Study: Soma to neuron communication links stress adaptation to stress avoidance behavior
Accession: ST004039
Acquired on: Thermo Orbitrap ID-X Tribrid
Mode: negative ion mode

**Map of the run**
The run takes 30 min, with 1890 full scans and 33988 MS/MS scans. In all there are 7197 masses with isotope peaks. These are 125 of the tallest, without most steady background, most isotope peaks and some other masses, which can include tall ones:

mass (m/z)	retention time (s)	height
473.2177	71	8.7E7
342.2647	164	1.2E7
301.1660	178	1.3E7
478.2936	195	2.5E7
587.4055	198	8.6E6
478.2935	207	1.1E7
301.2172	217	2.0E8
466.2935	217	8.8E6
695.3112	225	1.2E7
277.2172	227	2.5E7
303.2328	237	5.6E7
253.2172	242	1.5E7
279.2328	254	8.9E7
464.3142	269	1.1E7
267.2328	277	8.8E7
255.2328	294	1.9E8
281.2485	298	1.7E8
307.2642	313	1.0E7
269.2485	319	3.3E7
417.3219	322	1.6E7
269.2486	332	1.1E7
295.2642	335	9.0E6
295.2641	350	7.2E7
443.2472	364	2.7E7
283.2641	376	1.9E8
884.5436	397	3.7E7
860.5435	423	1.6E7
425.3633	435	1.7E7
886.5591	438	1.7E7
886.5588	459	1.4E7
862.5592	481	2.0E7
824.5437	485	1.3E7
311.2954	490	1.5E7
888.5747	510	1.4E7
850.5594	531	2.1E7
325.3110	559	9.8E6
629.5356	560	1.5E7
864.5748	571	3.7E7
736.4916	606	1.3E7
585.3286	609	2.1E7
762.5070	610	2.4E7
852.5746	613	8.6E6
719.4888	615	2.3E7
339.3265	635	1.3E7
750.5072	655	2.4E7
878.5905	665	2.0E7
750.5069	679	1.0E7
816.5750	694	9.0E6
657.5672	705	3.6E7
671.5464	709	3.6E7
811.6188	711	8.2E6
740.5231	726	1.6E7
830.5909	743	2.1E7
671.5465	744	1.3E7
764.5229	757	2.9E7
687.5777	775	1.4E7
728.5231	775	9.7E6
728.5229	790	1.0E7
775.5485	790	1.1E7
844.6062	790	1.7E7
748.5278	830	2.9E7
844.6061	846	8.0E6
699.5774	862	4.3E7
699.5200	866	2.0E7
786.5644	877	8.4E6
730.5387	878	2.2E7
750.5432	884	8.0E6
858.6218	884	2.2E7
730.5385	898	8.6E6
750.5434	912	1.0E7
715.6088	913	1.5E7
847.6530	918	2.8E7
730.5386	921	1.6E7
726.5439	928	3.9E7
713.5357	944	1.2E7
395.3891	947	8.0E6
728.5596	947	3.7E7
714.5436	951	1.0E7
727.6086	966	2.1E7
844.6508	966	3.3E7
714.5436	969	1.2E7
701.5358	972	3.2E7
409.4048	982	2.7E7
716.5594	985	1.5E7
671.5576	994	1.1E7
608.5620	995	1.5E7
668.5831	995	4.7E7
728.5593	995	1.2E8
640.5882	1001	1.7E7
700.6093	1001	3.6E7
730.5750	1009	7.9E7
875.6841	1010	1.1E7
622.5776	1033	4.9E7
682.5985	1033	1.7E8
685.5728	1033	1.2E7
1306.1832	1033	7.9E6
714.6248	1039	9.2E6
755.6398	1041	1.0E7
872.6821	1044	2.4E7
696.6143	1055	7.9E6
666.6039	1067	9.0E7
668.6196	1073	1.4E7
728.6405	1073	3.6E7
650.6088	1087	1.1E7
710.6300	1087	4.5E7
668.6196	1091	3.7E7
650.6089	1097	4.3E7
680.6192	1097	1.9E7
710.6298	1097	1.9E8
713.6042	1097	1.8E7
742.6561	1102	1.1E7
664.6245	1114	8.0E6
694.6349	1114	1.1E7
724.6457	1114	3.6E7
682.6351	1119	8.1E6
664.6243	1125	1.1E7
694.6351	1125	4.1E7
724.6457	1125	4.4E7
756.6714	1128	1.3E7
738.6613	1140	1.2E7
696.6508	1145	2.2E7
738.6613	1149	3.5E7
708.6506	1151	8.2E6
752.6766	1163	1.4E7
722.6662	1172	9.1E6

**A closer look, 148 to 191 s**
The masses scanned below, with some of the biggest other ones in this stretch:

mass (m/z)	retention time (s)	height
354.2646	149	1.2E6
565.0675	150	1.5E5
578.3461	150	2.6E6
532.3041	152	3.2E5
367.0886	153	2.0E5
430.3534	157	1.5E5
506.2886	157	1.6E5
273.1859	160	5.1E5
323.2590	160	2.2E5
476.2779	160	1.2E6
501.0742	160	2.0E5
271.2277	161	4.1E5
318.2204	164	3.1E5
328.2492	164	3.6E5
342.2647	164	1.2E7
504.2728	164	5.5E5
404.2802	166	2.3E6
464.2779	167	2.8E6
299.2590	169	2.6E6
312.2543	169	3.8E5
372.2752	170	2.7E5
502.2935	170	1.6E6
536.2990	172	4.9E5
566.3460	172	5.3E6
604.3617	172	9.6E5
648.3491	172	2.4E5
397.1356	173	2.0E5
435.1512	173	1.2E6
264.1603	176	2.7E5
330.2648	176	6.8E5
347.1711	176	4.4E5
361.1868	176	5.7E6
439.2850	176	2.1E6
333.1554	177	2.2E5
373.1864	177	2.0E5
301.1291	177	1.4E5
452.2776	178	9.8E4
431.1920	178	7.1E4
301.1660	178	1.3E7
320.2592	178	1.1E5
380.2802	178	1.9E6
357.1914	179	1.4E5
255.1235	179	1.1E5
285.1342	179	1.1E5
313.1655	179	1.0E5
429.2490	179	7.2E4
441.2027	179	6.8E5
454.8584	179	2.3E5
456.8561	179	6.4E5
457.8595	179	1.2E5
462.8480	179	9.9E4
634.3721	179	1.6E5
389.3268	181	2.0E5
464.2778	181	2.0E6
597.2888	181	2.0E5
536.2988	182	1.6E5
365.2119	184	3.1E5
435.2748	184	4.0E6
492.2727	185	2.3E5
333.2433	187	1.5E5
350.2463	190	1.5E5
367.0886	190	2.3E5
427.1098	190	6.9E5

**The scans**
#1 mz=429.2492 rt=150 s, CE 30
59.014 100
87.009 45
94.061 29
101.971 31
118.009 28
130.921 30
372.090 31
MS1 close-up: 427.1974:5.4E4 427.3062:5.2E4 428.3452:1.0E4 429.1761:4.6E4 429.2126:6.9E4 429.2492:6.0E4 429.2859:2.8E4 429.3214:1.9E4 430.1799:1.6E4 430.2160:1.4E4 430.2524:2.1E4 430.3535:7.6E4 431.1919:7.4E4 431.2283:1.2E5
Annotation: Ion formula probably C22H37O8-. A better scan would help confirm this. Some main peaks are unassigned, so the spectrum may be mixed. The spectrum may be mixed.

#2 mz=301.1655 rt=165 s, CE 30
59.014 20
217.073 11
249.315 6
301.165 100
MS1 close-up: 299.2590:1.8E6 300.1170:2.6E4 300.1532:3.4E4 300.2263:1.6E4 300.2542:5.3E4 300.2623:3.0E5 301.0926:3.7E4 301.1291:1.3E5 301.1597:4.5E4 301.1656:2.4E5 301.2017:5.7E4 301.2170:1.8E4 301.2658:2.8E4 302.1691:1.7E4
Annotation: Ion formula probably C15H25O6-. The spectrum may be mixed.
Assigned peaks:
  301.165: C15H25O6- precursor
  59.014: C2H3O2-

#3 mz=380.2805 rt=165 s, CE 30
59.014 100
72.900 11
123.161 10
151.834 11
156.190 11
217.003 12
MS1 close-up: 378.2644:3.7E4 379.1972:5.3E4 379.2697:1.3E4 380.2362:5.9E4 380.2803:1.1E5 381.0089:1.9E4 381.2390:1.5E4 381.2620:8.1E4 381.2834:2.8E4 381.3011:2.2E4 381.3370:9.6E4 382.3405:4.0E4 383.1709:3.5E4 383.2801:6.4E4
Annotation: Ion formula probably C22H38NO4-.
Assigned peaks:
  59.014: C2H3O2-

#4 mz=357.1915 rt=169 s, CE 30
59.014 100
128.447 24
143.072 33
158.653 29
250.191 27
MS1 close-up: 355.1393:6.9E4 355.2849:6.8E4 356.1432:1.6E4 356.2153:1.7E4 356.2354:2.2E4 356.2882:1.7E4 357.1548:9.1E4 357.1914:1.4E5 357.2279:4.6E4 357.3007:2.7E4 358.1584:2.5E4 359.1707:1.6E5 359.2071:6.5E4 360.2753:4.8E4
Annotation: The ion is C18H29O7-. The spectrum may be mixed.
Assigned peaks:
  143.072: C7H11O3-
  59.014: C2H3O2-

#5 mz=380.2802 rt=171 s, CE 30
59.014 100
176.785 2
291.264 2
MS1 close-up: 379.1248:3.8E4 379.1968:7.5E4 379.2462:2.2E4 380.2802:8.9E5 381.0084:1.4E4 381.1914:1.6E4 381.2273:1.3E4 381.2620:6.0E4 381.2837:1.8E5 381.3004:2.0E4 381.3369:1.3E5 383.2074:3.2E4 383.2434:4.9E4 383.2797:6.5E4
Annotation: The ion is C22H38NO4-.
Assigned peaks:
  59.014: C2H3O2-

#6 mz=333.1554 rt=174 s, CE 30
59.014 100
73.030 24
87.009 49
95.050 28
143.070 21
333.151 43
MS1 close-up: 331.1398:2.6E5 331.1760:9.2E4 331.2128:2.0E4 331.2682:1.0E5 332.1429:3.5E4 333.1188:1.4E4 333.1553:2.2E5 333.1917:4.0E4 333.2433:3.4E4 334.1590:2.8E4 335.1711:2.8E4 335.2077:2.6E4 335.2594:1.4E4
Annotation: Ion formula probably C15H25O8-.
Assigned peaks:
  95.050: C6H7O-
  87.009: C3H3O3-
  73.030: C3H5O2-
  59.014: C2H3O2-

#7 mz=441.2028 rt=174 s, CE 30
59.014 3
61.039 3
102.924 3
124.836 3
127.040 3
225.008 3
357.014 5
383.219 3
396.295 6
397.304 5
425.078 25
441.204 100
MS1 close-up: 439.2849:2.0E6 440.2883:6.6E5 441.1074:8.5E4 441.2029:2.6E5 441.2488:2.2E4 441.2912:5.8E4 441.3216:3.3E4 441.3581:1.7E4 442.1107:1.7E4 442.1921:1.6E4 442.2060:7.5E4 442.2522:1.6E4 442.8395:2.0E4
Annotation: No confident formula. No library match.

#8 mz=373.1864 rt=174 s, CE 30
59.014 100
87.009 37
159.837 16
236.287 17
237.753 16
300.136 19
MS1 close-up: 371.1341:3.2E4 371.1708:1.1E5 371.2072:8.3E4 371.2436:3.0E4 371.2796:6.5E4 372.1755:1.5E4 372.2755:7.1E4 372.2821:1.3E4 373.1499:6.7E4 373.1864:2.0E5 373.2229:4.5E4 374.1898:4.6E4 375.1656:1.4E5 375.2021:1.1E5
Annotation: Ion formula probably C18H29O8-.
Assigned peaks:
  300.136: C18H20O4-•
  87.009: C3H3O3-
  59.014: C2H3O2-

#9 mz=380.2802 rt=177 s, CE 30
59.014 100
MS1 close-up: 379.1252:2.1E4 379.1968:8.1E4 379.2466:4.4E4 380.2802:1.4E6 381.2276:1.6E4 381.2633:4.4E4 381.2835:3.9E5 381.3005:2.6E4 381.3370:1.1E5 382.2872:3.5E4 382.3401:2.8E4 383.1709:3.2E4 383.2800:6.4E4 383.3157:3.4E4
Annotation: The ion is C22H38NO4-.
Assigned peaks:
  59.014: C2H3O2-

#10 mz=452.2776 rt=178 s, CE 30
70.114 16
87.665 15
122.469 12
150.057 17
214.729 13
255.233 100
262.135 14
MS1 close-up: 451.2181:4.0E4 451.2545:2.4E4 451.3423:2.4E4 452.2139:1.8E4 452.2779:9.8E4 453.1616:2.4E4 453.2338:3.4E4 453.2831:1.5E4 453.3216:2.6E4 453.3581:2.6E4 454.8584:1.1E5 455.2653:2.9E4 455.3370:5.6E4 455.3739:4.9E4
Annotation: Likely the lipid LPE 16:0 (C21H44NO7P, [M-H]-).
Assigned peaks:
  255.233: C16H31O2-
  150.057: C8H8NO2-

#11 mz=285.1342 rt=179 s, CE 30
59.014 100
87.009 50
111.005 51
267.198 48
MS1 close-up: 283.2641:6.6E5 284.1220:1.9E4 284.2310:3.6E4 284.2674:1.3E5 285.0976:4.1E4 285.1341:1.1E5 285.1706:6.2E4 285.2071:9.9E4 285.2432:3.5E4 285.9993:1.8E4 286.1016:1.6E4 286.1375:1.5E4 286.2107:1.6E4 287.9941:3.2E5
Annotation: Ion formula probably C14H21O6-. A better scan would help confirm this. The spectrum may be mixed.
Assigned peaks:
  87.009: C3H3O3-
  59.014: C2H3O2-

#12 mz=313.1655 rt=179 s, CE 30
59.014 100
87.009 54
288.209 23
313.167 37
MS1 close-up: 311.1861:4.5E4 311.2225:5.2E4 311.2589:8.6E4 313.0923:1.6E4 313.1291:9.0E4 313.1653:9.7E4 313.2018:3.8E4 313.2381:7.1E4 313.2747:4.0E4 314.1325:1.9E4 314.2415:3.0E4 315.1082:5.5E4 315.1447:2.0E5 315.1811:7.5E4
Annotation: The ion is C16H25O6-.
Assigned peaks:
  313.167: C16H25O6- precursor
  87.009: C3H3O3-
  59.014: C2H3O2-

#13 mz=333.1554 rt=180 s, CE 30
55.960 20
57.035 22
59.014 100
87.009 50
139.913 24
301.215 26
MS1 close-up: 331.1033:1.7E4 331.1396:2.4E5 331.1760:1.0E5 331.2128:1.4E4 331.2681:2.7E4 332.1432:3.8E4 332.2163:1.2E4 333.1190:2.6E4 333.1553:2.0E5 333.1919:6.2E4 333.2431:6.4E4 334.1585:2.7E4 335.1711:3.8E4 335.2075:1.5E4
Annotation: Ion formula probably C15H25O8-. A better scan would help confirm this.
Assigned peaks:
  87.009: C3H3O3-
  59.014: C2H3O2-
  57.035: C3H5O-

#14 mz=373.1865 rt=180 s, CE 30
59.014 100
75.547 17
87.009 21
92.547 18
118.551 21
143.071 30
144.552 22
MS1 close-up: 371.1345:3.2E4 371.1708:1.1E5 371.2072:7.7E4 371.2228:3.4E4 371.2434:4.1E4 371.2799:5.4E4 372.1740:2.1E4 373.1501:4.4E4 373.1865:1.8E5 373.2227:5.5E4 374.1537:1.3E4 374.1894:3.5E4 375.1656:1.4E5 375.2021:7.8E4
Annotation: The ion is C18H29O8-.
Assigned peaks:
  143.071: C7H11O3-
  87.009: C3H3O3-
  59.014: C2H3O2-

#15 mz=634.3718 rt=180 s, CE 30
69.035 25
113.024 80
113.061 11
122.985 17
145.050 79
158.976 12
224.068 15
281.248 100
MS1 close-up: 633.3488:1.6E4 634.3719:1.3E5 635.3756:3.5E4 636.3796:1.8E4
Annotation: Ion formula probably C31H57NO10P-.
Assigned peaks:
  281.248: C18H33O2-
  224.068: C11H12O5-•
  145.050: C6H9O4-
  122.985: C2H4O4P-
  113.061: C6H9O2-
  113.024: C5H5O3-
  69.035: C4H5O-

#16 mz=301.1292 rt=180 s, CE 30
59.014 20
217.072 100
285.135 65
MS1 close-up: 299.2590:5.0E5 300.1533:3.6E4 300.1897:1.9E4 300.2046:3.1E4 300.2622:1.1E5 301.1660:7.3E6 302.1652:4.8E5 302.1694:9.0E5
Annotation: Ion formula probably C14H21O7-. A better scan would help confirm this. The spectrum may be mixed.
Assigned peaks:
  217.072: C9H13O6-
  59.014: C2H3O2-

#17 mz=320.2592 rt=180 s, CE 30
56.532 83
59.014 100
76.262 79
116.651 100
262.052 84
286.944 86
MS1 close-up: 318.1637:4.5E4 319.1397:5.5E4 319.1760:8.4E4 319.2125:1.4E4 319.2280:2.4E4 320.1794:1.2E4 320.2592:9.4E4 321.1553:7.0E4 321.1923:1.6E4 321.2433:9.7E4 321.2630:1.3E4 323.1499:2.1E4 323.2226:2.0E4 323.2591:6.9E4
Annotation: The ion is C20H34NO2-. This ion alone may not settle the call. Some main peaks are unassigned, so the spectrum may be mixed.

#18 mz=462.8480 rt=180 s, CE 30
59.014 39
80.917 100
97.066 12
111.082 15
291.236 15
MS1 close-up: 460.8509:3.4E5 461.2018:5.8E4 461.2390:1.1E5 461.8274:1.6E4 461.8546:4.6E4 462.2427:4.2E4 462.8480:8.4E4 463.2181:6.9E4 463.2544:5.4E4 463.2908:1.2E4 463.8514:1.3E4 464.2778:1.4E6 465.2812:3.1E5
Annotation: No confident formula. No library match. The spectrum may be mixed.

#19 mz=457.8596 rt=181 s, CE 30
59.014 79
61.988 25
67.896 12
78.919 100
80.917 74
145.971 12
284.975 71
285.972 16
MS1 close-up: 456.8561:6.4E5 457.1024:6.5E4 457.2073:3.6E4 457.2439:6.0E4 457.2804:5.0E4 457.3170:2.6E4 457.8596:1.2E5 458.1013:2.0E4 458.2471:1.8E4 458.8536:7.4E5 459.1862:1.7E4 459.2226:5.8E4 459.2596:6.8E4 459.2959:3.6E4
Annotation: Reads as inorganic or metal-containing ion. The spectrum may be mixed.

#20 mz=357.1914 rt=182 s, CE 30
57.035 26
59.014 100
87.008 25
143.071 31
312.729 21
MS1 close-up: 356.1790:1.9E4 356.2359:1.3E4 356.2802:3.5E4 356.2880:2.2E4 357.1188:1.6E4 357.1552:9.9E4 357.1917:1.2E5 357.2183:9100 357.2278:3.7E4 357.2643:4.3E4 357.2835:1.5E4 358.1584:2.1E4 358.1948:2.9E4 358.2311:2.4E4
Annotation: The ion is C18H29O7-.
Assigned peaks:
  143.071: C7H11O3-
  87.008: C3H3O3-
  59.014: C2H3O2-
  57.035: C3H5O-

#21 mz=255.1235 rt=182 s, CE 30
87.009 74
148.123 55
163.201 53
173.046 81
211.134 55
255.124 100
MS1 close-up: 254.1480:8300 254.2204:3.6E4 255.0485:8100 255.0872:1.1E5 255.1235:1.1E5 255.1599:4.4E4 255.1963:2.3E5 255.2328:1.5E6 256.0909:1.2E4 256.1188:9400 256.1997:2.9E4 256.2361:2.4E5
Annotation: The ion is C13H19O5-.
Assigned peaks:
  255.124: C13H19O5- precursor
  211.134: C12H19O3-
  173.046: C7H9O5-
  87.009: C3H3O3-
Possible structures for C13H20O5 [M-H]- (probability):
  Tricladic acid C, C=C(C(=O)O)C(=CCCCCCCCO)C(=O)O (9%)
  Tricladic acid B, C=C(C(=O)O)C(=CCCCCC(O)CC)C(=O)O (6%)
  Tricladic acid A, C=C(C(=O)O)C(=CCCCCCC(C)O)C(=O)O (6%)
  other (79%)

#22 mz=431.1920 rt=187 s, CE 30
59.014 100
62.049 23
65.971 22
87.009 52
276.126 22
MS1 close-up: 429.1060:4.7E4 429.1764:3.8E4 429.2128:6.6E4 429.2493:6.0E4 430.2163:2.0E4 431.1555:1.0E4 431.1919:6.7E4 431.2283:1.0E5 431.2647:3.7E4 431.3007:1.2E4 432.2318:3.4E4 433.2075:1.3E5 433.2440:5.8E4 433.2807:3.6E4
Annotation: The ion is C20H31O10-. A better scan would help confirm this. The spectrum may be mixed.
Assigned peaks:
  87.009: C3H3O3-
  59.014: C2H3O2-

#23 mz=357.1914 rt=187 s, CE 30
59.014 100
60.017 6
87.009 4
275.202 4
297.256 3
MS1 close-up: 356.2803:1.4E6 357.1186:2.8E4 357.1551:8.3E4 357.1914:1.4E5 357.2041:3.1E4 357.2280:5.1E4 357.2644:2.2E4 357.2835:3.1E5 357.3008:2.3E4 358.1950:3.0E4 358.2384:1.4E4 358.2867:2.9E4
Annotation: The ion is C18H29O7-.
Assigned peaks:
  87.009: C3H3O3-
  59.014: C2H3O2-

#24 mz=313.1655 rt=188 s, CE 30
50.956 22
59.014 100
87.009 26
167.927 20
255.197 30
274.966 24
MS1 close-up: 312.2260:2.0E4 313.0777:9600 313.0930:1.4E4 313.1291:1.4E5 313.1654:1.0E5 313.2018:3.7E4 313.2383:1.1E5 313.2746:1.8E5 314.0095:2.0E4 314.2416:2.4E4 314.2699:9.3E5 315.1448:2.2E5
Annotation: Ion formula probably C16H25O6-. A better scan would help confirm this. The spectrum may be mixed.
Assigned peaks:
  87.009: C3H3O3-
  59.014: C2H3O2-

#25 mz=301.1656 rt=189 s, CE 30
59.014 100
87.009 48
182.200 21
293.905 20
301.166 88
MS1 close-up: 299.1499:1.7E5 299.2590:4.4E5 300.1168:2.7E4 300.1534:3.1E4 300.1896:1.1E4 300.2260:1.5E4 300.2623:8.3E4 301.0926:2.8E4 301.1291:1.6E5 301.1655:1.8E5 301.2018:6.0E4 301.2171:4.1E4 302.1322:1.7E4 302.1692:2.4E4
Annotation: The ion is C15H25O6-.
Assigned peaks:
  301.166: C15H25O6- precursor
  87.009: C3H3O3-
  59.014: C2H3O2-

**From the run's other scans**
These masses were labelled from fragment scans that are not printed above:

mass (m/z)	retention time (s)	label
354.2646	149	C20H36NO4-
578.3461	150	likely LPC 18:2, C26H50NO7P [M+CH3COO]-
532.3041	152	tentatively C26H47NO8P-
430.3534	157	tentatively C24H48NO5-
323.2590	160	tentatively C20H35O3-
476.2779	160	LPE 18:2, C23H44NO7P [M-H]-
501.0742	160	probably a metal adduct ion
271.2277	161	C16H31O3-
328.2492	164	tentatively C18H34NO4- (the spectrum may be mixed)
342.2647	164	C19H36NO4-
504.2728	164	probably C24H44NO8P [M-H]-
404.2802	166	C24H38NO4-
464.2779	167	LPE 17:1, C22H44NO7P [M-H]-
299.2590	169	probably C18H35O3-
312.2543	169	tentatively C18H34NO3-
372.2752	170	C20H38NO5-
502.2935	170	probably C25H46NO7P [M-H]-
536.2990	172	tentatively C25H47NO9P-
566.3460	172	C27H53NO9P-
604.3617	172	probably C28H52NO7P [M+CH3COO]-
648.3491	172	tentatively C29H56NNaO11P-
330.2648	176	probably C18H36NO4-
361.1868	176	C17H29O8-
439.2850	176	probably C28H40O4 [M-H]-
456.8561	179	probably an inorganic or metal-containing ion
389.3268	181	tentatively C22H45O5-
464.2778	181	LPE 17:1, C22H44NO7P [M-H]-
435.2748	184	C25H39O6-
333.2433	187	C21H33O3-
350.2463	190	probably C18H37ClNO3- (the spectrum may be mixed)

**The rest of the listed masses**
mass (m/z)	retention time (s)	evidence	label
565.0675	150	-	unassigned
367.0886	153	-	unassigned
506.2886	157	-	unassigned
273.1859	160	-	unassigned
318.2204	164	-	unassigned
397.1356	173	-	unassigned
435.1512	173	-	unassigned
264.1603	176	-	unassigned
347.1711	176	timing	probably [M+HCOO]- of the molecule that gives 361.1868 (C15H26O6)
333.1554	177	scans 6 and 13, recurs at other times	tentatively C15H25O8- (perhaps background, or a peak's tail)
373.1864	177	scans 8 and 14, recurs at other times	tentatively C18H29O8- (perhaps background, or a peak's tail)
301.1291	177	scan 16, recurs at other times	tentatively C14H21O7- (the spectrum may be mixed) (perhaps background, or a peak's tail)
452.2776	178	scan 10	likely LPE 16:0, C21H44NO7P [M-H]-
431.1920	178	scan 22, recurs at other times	probably C20H31O10- (the spectrum may be mixed) (perhaps background, or a peak's tail)
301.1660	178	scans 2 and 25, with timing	probably [M-H]- of the molecule that gives 361.1868 (C15H26O6)
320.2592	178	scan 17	probably C20H34NO2- (the spectrum may be mixed)
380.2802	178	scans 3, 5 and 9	tentatively C22H38NO4-
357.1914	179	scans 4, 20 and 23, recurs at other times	C18H29O7- (the spectrum may be mixed) (perhaps background, or a peak's tail)
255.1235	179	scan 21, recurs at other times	C13H19O5- (perhaps background, or a peak's tail)
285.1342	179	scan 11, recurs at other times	tentatively C14H21O6- (the spectrum may be mixed) (perhaps background, or a peak's tail)
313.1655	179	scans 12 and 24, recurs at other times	C16H25O6- (perhaps background, or a peak's tail)
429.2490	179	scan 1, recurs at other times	tentatively C22H37O8- (the spectrum may be mixed) (perhaps background, or a peak's tail)
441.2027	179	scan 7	unassigned
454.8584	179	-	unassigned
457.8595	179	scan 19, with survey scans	probably an isotope peak of 456.8561
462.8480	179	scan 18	unassigned
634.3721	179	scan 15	tentatively C31H57NO10P-
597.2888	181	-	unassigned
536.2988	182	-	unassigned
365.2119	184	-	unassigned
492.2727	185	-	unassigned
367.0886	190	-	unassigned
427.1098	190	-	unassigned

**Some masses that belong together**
- At 176 s, 3 masses probably come from one molecule, C15H26O6: 361.1868 [M+CH3COO]-, 301.1660 [M-H]- and 347.1711 [M+HCOO]-.